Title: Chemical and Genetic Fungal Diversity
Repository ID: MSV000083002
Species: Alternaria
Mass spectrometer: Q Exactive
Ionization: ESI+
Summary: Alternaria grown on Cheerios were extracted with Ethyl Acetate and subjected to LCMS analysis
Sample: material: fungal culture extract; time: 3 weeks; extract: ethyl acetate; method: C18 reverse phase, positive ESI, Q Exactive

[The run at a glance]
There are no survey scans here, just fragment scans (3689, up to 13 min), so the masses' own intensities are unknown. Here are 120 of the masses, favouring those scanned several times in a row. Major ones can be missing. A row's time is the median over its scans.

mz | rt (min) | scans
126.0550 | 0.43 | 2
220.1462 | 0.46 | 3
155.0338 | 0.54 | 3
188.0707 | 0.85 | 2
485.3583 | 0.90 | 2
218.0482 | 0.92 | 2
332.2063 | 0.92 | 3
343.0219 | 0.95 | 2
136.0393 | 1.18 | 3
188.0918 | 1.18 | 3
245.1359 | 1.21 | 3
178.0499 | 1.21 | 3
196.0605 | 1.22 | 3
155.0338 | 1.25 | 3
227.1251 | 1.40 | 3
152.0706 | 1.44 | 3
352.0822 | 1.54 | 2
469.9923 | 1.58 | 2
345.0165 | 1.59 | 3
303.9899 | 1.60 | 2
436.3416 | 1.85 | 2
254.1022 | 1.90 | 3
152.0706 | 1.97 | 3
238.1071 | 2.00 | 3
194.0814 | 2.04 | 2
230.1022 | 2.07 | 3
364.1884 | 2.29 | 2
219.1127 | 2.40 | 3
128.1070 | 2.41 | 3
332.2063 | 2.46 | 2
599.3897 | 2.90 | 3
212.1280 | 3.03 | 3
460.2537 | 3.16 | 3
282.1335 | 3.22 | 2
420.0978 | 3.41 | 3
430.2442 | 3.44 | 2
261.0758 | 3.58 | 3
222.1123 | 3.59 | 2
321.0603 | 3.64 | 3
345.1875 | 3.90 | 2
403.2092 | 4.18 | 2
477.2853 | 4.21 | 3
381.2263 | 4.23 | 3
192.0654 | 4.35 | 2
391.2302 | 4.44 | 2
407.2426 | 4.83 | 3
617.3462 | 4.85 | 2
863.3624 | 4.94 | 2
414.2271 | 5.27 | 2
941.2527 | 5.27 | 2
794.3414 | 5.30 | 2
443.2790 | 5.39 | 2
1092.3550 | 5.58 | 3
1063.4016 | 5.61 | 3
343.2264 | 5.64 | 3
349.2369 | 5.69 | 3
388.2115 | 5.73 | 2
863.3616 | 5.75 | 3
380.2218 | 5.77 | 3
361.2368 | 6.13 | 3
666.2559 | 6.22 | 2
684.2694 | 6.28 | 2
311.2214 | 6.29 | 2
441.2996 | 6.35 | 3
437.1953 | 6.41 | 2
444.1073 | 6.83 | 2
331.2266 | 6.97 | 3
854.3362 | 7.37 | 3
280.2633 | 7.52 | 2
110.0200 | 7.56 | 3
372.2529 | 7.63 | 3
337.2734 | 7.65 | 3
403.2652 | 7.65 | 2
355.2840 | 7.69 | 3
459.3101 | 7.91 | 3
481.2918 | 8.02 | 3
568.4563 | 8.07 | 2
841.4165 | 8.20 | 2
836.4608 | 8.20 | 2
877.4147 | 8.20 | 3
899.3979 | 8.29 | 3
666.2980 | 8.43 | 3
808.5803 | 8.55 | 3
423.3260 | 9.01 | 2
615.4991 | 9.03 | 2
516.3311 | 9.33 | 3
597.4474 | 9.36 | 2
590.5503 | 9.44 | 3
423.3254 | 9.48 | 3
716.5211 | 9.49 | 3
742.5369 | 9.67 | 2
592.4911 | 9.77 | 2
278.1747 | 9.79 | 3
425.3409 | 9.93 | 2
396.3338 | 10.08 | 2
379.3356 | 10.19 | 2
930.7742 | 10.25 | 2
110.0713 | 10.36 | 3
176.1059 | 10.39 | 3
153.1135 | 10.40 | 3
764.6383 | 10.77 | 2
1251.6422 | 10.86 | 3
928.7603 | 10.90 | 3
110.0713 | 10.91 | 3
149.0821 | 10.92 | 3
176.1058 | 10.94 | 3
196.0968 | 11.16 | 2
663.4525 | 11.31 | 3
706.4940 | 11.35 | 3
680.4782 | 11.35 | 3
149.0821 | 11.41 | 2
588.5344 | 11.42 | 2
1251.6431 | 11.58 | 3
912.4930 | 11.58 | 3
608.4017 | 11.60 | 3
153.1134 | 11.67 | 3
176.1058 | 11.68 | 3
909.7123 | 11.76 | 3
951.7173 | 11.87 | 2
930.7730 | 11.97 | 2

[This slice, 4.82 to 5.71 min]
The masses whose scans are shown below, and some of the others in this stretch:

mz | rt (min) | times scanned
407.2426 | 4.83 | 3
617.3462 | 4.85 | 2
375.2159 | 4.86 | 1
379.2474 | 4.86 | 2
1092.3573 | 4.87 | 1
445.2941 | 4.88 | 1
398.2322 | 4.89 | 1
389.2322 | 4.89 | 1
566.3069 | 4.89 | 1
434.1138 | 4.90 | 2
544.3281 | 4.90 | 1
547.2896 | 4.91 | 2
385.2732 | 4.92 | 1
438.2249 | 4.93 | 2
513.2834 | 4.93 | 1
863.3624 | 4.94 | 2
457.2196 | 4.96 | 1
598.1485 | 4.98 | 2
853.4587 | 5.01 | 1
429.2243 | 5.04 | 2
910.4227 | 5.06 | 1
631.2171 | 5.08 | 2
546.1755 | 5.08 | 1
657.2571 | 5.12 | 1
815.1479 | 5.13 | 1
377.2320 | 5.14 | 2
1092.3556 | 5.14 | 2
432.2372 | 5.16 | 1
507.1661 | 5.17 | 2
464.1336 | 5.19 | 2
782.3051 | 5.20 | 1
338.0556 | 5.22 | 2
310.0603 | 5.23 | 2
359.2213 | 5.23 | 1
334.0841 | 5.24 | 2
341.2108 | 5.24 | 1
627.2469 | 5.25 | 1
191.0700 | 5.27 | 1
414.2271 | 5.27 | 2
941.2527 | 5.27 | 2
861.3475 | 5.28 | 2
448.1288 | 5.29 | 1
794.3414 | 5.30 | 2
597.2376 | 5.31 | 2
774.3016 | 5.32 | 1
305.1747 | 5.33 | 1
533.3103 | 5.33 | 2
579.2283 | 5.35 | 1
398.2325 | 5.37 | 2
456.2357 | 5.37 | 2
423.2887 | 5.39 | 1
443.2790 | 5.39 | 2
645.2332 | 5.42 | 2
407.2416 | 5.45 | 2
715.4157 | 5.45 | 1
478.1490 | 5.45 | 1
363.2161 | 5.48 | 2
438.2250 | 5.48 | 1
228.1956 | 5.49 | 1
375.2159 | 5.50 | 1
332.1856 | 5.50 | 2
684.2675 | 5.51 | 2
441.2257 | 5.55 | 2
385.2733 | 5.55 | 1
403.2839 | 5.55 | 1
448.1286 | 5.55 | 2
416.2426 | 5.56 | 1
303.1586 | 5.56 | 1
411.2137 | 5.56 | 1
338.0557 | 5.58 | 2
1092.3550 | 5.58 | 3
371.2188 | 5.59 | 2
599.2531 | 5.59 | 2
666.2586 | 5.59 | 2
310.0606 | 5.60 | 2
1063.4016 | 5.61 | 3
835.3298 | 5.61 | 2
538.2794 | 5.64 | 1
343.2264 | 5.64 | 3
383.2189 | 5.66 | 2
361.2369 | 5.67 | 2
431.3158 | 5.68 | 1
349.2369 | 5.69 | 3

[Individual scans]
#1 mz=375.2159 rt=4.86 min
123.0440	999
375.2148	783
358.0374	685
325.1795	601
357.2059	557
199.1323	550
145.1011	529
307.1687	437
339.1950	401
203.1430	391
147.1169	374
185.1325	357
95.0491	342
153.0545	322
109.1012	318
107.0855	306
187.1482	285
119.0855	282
C22H31O5+; most likely C22H30O5 as [M+H]+. No structure assigned. (p = 0.74). Class: Prenol lipids.
Peaks: 375.2148: precursor; 357.2059: C22H29O4+ loss of H2O; 339.1950: C22H27O3+ loss of 2 H2O; 325.1795: C21H25O3+; 307.1687: C21H23O2+; 203.1430: C14H19O+ loss of C8H12O4; 199.1323: C11H19O3+ loss of C11H12O2; 187.1482: C14H19+ loss of C8H12O5; 185.1325: C14H17+ loss of C8H14O5; 153.0545: C8H9O3+; 147.1169: C11H15+; 145.1011: C11H13+; 123.0440: C7H7O2+; 119.0855: C9H11+; 109.1012: C8H13+; 107.0855: C8H11+; 95.0491: C6H7O+

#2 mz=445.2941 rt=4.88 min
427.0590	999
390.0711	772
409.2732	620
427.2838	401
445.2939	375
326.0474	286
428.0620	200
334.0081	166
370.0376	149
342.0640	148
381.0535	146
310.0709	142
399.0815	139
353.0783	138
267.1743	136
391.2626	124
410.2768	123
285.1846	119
C27H41O5+; most likely C27H40O5 as [M+H]+. No structure assigned. Much of the strong signal is not assigned to this ion.

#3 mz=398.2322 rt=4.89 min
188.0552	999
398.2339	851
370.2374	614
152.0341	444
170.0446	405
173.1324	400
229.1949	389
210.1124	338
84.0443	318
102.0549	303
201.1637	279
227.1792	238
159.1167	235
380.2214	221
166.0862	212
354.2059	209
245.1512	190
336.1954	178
C24H32NO4+; most likely C24H31NO4 as [M+H]+. No structure assigned. (p = 0.91). Class: Pyrrolines.
Peaks: 398.2339: precursor; 380.2214: C24H30NO3+ loss of H2O; 370.2374: C23H32NO3+ loss of CO; 354.2059: C22H28NO3+ loss of C2H4O; 336.1954: C22H26NO2+ loss of C2H6O2; 229.1949: C17H25+ loss of C7H7NO4; 227.1792: C17H23+ loss of C7H9NO4; 210.1124: C11H16NO3+ loss of C13H16O; 201.1637: C15H21+ loss of C9H11NO4; 173.1324: C13H17+; 170.0446: C7H8NO4+; 166.0862: C9H12NO2+; 159.1167: C12H15+; 152.0341: C7H6NO3+; 102.0549: C4H8NO2+; 84.0443: C4H6NO+
Ranked candidates for C24H31NO4 [M+H]+: Altercrasin E, CC=CC1C=C2C=CC3CC(C)CCC3C2(C)C(=O)C12C(=O)NC(C(C)O)C2=O (0.15); CC=CC=CC1C=CC2CC(C)C=CC2C1(C)C(O)=C1C(=O)NC(C(C)O)C1=O (in silico) (0.10); not listed (0.75)

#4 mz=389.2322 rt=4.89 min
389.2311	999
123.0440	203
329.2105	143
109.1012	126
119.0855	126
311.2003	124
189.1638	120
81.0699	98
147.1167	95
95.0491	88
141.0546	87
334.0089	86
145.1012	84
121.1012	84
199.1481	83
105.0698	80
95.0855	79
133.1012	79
C23H33O5+; most likely C23H32O5 as [M+H]+. No structure assigned. (p = 0.78). Class: Prenol lipids.
Peaks: 389.2311: precursor; 329.2105: C21H29O3+ loss of C2H4O2; 311.2003: C21H27O2+ loss of C2H6O3; 199.1481: C15H19+ loss of C8H14O5; 189.1638: C14H21+; 147.1167: C11H15+; 145.1012: C11H13+; 141.0546: C7H9O3+; 133.1012: C10H13+; 123.0440: C7H7O2+; 121.1012: C9H13+; 119.0855: C9H11+; 109.1012: C8H13+; 105.0698: C8H9+; 95.0855: C7H11+; 95.0491: C6H7O+; 81.0699: C6H9+

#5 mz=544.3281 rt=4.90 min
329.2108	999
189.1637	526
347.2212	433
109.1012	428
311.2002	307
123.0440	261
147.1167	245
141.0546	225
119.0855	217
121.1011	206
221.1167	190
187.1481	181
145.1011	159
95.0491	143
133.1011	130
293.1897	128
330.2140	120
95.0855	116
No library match. Candidate ion formulas, none certain: C31H46NO7+, score 0.20. Low-mass fragments fit 147.1167 C11H15+, 145.1011 C11H13+, 141.0546 C7H9O3+, 133.1011 C10H13+, 123.0440 C7H7O2+, 121.1011 C9H13+, 119.0855 C9H11+, 109.1012 C8H13+, 95.0855 C7H11+, 95.0491 C6H7O+.

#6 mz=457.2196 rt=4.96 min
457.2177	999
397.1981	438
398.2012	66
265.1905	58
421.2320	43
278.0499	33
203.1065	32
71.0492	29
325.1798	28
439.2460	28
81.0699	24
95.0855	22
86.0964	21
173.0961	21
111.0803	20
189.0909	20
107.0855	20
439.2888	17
C24H34NaO7+; most likely C24H34O7 as [M+Na]+. No structure assigned. (p = 0.97).
Peaks: 457.2177: precursor; 397.1981: C22H30NaO5+ loss of C2H4O2; 325.1798: C21H25O3+; 203.1065: C13H15O2+; 189.0909: C12H13O2+; 173.0961: C12H13O+; 111.0803: C7H11O+; 107.0855: C8H11+; 95.0855: C7H11+; 81.0699: C6H9+; 71.0492: C4H7O+

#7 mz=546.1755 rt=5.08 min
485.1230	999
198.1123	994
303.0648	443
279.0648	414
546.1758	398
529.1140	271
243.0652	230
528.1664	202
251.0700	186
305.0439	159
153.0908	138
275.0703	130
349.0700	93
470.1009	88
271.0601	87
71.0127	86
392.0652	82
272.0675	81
Best ion formula, uncertain: C30H28NO9+. Another ion of the same compound would help confirm this. (p = 0.58).
Peaks: 546.1758: precursor; 528.1664: C30H26NO8+ loss of H2O; 485.1230: C28H21O8+ loss of C2H7NO; 349.0700: C20H13O6+ loss of C10H15NO3; 303.0648: C19H11O4+; 279.0648: C17H11O4+; 275.0703: C18H11O3+; 271.0601: C15H11O5+; 251.0700: C16H11O3+; 243.0652: C14H11O4+; 198.1123: C10H16NO3+; 153.0908: C9H13O2+; 71.0127: C3H3O2+

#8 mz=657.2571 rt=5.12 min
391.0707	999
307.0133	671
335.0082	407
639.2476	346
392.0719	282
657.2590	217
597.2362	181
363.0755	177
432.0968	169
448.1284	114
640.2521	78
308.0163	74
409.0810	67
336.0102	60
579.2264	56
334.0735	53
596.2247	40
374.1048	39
Formula C32H37FN4O10 ([M+H]+), rings plus double bonds: 16. No structure assigned.
Peaks: 657.2590: precursor; 639.2476: C32H36FN4O9+ loss of H2O; 597.2362: C30H34FN4O8+ loss of C2H4O2; 448.1284: C24H19FN3O5+; 432.0968: C20H17FN2O8+•; 391.0707: C18H14FNO8+•; 363.0755: C17H14FNO7+•

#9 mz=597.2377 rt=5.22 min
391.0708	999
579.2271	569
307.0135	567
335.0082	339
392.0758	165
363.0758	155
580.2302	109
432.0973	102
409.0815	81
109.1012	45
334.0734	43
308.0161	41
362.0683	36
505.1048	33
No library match. No formula scored well. Mass differences fit H2O to 579.2271.

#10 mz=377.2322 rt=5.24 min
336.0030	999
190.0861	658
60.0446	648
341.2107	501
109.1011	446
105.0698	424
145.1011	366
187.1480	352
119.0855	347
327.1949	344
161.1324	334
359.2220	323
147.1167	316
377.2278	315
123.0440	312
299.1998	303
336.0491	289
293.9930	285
C22H33O5+; most likely C22H32O5 as [M+H]+. No structure assigned. (p = 0.83).
Peaks: 377.2278: precursor; 359.2220: C22H31O4+ loss of H2O; 341.2107: C22H29O3+ loss of 2 H2O; 327.1949: C21H27O3+; 299.1998: C20H27O2+ loss of C2H6O3; 187.1480: C14H19+ loss of C8H14O5; 161.1324: C12H17+; 147.1167: C11H15+; 145.1011: C11H13+; 123.0440: C7H7O2+; 119.0855: C9H11+; 109.1011: C8H13+; 105.0698: C8H9+

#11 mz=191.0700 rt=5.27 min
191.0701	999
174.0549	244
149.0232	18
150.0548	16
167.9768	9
Composition C11H11O3+; not identified further. This scan alone may not settle the call.

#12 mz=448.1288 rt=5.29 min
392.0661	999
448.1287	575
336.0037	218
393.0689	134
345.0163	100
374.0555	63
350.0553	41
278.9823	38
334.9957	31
Reads as metal adduct ion. (p = 0.50)

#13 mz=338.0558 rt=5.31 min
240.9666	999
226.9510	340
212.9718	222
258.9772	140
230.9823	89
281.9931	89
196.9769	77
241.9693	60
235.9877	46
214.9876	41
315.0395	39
Reads as inorganic or metal-containing ion. (p = 0.80)

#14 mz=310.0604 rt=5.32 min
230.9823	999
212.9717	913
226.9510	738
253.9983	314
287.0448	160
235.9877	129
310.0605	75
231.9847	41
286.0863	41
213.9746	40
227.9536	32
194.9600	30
Reads as inorganic or metal-containing ion. (p = 0.80)

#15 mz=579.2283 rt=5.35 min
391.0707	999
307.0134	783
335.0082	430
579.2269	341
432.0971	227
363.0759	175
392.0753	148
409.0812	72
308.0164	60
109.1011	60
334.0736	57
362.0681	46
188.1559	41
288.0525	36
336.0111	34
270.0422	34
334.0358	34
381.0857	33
Level 4: C28H29F2N8O4+.
Peaks: 579.2269: precursor; 432.0971: C21H13FN6O4+•; 409.0812: C17H10FN8O4+ loss of C11H19F; 188.1559: C9H19FN3+; 109.1011: C8H13+

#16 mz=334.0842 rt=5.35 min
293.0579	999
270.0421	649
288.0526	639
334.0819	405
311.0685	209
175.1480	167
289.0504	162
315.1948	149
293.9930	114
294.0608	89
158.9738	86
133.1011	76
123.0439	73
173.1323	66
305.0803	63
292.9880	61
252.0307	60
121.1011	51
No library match. No formula scored well. Low-mass fragments fit 133.1011 C10H13+, 123.0439 C7H7O2+, 121.1011 C9H13+.

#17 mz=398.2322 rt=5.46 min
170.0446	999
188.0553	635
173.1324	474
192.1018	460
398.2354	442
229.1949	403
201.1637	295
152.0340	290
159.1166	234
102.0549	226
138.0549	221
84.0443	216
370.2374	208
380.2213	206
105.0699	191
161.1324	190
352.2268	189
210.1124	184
C24H32NO4+; most likely C24H31NO4 as [M+H]+. No structure assigned. (p = 0.84).
Peaks: 398.2354: precursor; 380.2213: C24H30NO3+ loss of H2O; 370.2374: C23H32NO3+ loss of CO; 352.2268: C23H30NO2+ loss of CH2O2; 229.1949: C17H25+ loss of C7H7NO4; 210.1124: C11H16NO3+ loss of C13H16O; 201.1637: C15H21+ loss of C9H11NO4; 192.1018: C11H14NO2+; 173.1324: C13H17+; 170.0446: C7H8NO4+; 161.1324: C12H17+; 159.1166: C12H15+; 152.0340: C7H6NO3+; 138.0549: C7H8NO2+; 105.0699: C8H9+; 102.0549: C4H8NO2+; 84.0443: C4H6NO+
Ranked candidates for C24H31NO4 [M+H]+: CC=CC=CC1C=CC2CC(C)CCC2C1(C)C(=O)c1c(O)[nH]c(C(C)=O)c1O (0.08); Altercrasin E, CC=CC1C=C2C=CC3CC(C)CCC3C2(C)C(=O)C12C(=O)NC(C(C)O)C2=O (0.05); not listed (0.87)

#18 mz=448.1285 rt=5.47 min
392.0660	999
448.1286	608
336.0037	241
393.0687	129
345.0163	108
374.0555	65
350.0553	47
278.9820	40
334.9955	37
Reads as metal adduct ion. (p = 0.50)

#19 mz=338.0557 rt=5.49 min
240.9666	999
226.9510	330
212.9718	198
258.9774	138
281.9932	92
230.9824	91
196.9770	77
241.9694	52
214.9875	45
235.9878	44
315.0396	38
Reads as inorganic or metal-containing ion. (p = 0.80)

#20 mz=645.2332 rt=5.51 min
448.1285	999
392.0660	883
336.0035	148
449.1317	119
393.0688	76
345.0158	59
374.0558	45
Best ion formula, uncertain: C33H39O13+. The selected precursor is its M+2 isotope peak.

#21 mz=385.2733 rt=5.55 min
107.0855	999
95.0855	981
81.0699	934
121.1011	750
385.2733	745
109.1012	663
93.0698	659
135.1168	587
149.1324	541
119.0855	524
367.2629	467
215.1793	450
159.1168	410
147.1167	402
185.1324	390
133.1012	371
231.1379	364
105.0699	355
Composition C25H37O3+; not identified further. (p = 1.00).
Peaks: 385.2733: precursor; 367.2629: C25H35O2+ loss of H2O; 231.1379: C15H19O2+ loss of C10H18O; 215.1793: C16H23+ loss of C9H14O3; 185.1324: C14H17+; 159.1168: C12H15+; 149.1324: C11H17+; 147.1167: C11H15+; 135.1168: C10H15+; 133.1012: C10H13+; 121.1011: C9H13+; 119.0855: C9H11+; 109.1012: C8H13+; 107.0855: C8H11+; 105.0699: C8H9+; 95.0855: C7H11+; 93.0698: C7H9+; 81.0699: C6H9+

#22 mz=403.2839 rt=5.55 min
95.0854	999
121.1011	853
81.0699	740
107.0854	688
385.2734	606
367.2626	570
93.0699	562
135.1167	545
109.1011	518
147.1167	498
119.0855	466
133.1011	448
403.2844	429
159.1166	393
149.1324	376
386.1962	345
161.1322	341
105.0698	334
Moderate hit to terpestacin, C1CC(O)C(C)=CCC2C(C(C)CO)=C(O)C(=O)C2(C)CC=C(C)CCC=C1C; C25H38O4 as [M+H]+. The formula is firmer than the structure. Could also be CC1=CCC2(C)C(=O)C(=O)C(=C(C)CO)C2CCC(C)C(O)CCC(C)=CCC1. Belongs to Organic oxygen compounds > Organooxygen compounds.
Peaks: 403.2844: precursor; 385.2734: C25H37O3+ loss of H2O; 367.2626: C25H35O2+ loss of 2 H2O; 161.1322: C12H17+; 159.1166: C12H15+; 149.1324: C11H17+; 147.1167: C11H15+; 135.1167: C10H15+; 133.1011: C10H13+; 121.1011: C9H13+; 119.0855: C9H11+; 109.1011: C8H13+; 107.0854: C8H11+; 105.0698: C8H9+; 95.0854: C7H11+

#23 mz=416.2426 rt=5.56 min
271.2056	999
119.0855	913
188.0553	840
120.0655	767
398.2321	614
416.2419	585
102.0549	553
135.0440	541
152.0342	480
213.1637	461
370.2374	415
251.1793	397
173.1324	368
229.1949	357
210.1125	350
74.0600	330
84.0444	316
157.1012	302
C24H34NO5+; most likely C24H33NO5 as [M+H]+. No structure assigned. (p = 0.89).
Peaks: 416.2419: precursor; 398.2321: C24H32NO4+ loss of H2O; 370.2374: C23H32NO3+ loss of CH2O2; 271.2056: C19H27O+ loss of C5H7NO4; 251.1793: C19H23+ loss of C5H11NO5; 229.1949: C17H25+ loss of C7H9NO5; 213.1637: C16H21+; 210.1125: C11H16NO3+; 188.0553: C7H10NO5+; 173.1324: C13H17+; 157.1012: C12H13+; 152.0342: C7H6NO3+; 135.0440: C8H7O2+; 120.0655: C4H10NO3+; 119.0855: C9H11+; 102.0549: C4H8NO2+; 84.0444: C4H6NO+; 74.0600: C3H8NO+

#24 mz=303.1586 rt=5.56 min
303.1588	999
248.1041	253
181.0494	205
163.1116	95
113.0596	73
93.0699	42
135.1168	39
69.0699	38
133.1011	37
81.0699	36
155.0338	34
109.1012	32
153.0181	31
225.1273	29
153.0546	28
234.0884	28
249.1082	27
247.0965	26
Composition C18H23O4+; not identified further. (p = 0.98).
Peaks: 303.1588: precursor; 248.1041: C14H16O4+•; 247.0965: C14H15O4+ loss of C4H8; 234.0884: C13H14O4+•; 225.1273: C16H17O+ loss of C2H6O3; 181.0494: C9H9O4+ loss of C9H14; 163.1116: C11H15O+ loss of C7H8O3; 155.0338: C7H7O4+ loss of C11H16; 153.0546: C8H9O3+ loss of C10H14O; 153.0181: C7H5O4+ loss of C11H18; 135.1168: C10H15+ loss of C8H8O4; 133.1011: C10H13+ loss of C8H10O4; 113.0596: C6H9O2+ loss of C12H14O2; 109.1012: C8H13+ loss of C10H10O4; 93.0699: C7H9+; 81.0699: C6H9+; 69.0699: C5H9+

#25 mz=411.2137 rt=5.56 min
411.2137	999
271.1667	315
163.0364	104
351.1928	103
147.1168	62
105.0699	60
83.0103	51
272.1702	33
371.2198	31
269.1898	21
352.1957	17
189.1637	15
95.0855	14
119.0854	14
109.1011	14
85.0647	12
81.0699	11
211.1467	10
C23H32NaO5+; most likely C23H32O5 as [M+Na]+. No structure assigned. (p = 0.91).
Peaks: 411.2137: precursor; 351.1928: C21H28NaO3+ loss of C2H4O2; 271.1667: C16H24NaO2+ loss of C7H8O3; 269.1898: C19H25O+ loss of C4H7NaO4; 189.1637: C14H21+; 163.0364: C7H8NaO3+; 147.1168: C11H15+; 119.0854: C9H11+; 109.1011: C8H13+; 105.0699: C8H9+; 95.0855: C7H11+; 83.0103: C2H4NaO2+

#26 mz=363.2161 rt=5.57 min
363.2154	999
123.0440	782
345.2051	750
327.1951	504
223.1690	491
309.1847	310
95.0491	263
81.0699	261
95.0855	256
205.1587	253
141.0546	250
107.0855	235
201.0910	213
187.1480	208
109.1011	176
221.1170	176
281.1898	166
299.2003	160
C21H31O5+; most likely C21H30O5 as [M+H]+. No structure assigned. (p = 0.97). Class: Prenol lipids.
Peaks: 363.2154: precursor; 345.2051: C21H29O4+ loss of H2O; 327.1951: C21H27O3+ loss of 2 H2O; 309.1847: C21H25O2+ loss of 3 H2O; 299.2003: C20H27O2+ loss of CH2O2 + H2O; 281.1898: C20H25O+; 223.1690: C14H23O2+ loss of C7H8O3; 221.1170: C13H17O3+ loss of C8H14O2; 205.1587: C14H21O+ loss of C7H10O4; 201.0910: C13H13O2+ loss of C8H18O3; 187.1480: C14H19+ loss of C7H12O5; 141.0546: C7H9O3+; 123.0440: C7H7O2+; 109.1011: C8H13+; 107.0855: C8H11+; 95.0855: C7H11+; 95.0491: C6H7O+; 81.0699: C6H9+
Ranked candidates for C21H30O5 [M+H]+: Tricycloalternarene K, CC(CCCC(C)C1=CCC2(C)OC3=C(CC12)C(=O)CCC3O)C(=O)O (0.08); CC(CCCC(C)C1=CCC2(C)OC3=C(CC12)C(=O)C(O)CC3)C(=O)O (0.04); CC(C=O)=CCCC(C)C1=CCC(C)(O)C1CC1=C(O)CCC(O)C1=O (0.03); not listed (0.85)

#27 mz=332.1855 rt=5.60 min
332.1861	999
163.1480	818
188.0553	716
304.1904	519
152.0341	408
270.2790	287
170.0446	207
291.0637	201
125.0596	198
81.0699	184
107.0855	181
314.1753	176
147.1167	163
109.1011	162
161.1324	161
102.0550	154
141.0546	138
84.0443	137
Composition C19H26NO4+; not identified further. (p = 1.00).
Peaks: 332.1861: precursor; 314.1753: C19H24NO3+ loss of H2O; 304.1904: C18H26NO3+ loss of CO; 170.0446: C7H8NO4+ loss of C12H18; 163.1480: C12H19+ loss of C7H7NO4; 161.1324: C12H17+ loss of C7H9NO4; 152.0341: C7H6NO3+ loss of C12H20O; 147.1167: C11H15+ loss of C8H11NO4; 141.0546: C7H9O3+ loss of C12H17NO; 125.0596: C7H9O2+; 109.1011: C8H13+; 107.0855: C8H11+; 102.0550: C4H8NO2+; 84.0443: C4H6NO+; 81.0699: C6H9+

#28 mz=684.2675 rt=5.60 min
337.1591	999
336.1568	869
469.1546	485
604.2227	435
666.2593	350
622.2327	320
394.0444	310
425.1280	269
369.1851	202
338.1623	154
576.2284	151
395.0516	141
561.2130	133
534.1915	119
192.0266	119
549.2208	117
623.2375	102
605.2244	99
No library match. Candidate ion formulas, none certain: C39H39N3NaO7+, score 0.49.

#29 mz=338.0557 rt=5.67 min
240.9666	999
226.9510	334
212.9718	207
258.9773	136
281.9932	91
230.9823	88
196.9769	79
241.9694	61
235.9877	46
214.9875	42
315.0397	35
Reads as inorganic or metal-containing ion. (p = 0.80)

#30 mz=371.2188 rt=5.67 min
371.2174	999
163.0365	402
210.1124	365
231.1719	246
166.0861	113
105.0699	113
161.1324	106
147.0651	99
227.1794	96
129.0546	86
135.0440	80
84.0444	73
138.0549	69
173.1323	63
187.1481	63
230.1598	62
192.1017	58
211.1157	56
C21H32NaO4+; most likely C21H32O4 as [M+Na]+. No structure assigned. (p = 0.96).
Peaks: 371.2174: precursor; 231.1719: C14H24NaO+ loss of C7H8O3; 227.1794: C17H23+ loss of C4H9NaO4; 187.1481: C14H19+ loss of C7H13NaO4; 173.1323: C13H17+ loss of C8H15NaO4; 163.0365: C7H8NaO3+; 161.1324: C12H17+; 147.0651: C6H11O4+; 135.0440: C8H7O2+; 129.0546: C6H9O3+; 105.0699: C8H9+

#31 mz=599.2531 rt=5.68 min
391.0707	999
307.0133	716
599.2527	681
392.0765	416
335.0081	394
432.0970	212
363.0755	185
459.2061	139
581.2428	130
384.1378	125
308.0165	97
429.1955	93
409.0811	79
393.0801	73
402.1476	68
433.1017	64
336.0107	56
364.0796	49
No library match. Candidate ion formulas, none certain: C30H39N4O7S+, score 0.15. Mass differences fit H2O to 581.2428.

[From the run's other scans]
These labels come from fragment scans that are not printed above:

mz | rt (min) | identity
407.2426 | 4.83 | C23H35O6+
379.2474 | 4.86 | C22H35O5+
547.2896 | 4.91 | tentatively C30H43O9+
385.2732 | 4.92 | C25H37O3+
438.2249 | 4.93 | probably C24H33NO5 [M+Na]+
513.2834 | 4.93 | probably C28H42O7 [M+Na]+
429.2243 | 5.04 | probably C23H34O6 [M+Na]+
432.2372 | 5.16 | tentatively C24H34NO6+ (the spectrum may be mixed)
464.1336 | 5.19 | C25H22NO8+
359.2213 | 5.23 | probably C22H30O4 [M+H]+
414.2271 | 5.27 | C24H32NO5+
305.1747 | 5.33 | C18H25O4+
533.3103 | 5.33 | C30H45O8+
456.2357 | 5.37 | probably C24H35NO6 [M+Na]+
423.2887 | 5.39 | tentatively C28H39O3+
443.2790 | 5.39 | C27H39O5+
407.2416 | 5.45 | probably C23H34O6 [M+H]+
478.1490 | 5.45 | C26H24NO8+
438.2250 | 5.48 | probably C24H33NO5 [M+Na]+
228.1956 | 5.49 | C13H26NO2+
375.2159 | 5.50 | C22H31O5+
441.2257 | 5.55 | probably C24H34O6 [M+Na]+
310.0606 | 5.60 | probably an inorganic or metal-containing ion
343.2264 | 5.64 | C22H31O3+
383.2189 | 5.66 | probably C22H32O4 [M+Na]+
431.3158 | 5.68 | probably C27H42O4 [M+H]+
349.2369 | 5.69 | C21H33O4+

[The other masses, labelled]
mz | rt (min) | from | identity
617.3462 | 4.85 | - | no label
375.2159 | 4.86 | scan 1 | probably C22H30O5 [M+H]+
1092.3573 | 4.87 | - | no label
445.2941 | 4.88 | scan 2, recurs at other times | probably C27H40O5 [M+H]+ (the spectrum may be mixed) (perhaps background, or a peak's tail)
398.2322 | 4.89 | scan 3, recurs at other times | probably C24H31NO4 [M+H]+ (perhaps background, or a peak's tail)
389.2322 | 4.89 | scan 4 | probably C23H32O5 [M+H]+
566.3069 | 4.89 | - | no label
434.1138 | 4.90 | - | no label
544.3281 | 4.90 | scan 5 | no label
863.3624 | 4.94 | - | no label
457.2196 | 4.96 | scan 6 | probably C24H34O7 [M+Na]+
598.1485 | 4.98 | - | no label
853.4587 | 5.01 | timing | probably [2M+Na]+ of the molecule that gives 438.2249 (C24H33NO5)
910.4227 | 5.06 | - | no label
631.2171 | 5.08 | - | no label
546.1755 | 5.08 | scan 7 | tentatively C30H28NO9+
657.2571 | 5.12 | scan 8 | probably C32H37FN4O10 [M+H]+
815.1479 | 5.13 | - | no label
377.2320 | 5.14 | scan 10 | probably C22H32O5 [M+H]+
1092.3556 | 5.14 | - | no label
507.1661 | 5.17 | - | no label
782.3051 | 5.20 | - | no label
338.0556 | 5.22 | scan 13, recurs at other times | probably an inorganic or metal-containing ion (perhaps background, or a peak's tail)
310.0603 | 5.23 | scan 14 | probably an inorganic or metal-containing ion
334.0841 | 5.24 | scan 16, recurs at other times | no label (perhaps background, or a peak's tail)
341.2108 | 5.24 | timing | probably [M+H-H2O]+ of the molecule that gives 359.2213 (C22H30O4)
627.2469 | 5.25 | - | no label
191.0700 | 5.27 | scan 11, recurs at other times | probably C11H11O3+ (perhaps background, or a peak's tail)
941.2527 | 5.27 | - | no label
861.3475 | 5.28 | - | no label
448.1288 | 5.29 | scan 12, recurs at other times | probably a metal adduct ion (perhaps background, or a peak's tail)
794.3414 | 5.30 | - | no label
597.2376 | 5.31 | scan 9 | no label
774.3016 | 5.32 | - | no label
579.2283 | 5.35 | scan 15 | C28H29F2N8O4+
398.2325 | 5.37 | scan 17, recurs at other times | probably C24H31NO4 [M+H]+ (perhaps background, or a peak's tail)
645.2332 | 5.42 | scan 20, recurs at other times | perhaps an isotope peak of C33H39O13+ (perhaps background, or a peak's tail)
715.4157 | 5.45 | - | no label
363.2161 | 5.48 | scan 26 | probably C21H30O5 [M+H]+
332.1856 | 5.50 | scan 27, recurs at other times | C19H26NO4+ (perhaps background, or a peak's tail)
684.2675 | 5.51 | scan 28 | no label
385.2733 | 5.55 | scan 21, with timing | probably [M+H-H2O]+ of the molecule that gives 403.2839 (tentatively terpestacin or an isomer)
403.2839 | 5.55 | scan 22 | tentatively terpestacin or an isomer, C25H38O4 [M+H]+
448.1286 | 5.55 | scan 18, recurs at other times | probably a metal adduct ion (perhaps background, or a peak's tail)
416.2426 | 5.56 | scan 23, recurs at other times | probably C24H33NO5 [M+H]+ (perhaps background, or a peak's tail)
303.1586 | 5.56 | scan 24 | C18H23O4+
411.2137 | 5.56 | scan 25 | probably C23H32O5 [M+Na]+
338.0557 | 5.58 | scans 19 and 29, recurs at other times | probably an inorganic or metal-containing ion (perhaps background, or a peak's tail)
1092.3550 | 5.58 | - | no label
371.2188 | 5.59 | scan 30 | probably C21H32O4 [M+Na]+
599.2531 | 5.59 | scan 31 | no label
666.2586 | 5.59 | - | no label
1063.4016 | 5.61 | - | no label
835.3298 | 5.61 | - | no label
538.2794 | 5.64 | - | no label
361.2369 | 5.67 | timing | probably [M+H]+ of the molecule that gives 383.2189 (C22H32O4)

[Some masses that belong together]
- At 4.93 min, 2 masses probably come from one molecule, C24H33NO5: 438.2249 [M+Na]+ and 853.4587 [2M+Na]+.
- At 5.23 min, 2 masses probably come from one molecule, C22H30O4: 359.2213 [M+H]+ and 341.2108 [M+H-H2O]+.
- At 5.55 min, 2 masses probably come from one molecule, tentatively terpestacin or an isomer (C25H38O4): 403.2839 [M+H]+ and 385.2733 [M+H-H2O]+.
- At 5.66 min, 2 masses probably come from one molecule, C22H32O4: 383.2189 [M+Na]+ and 361.2369 [M+H]+.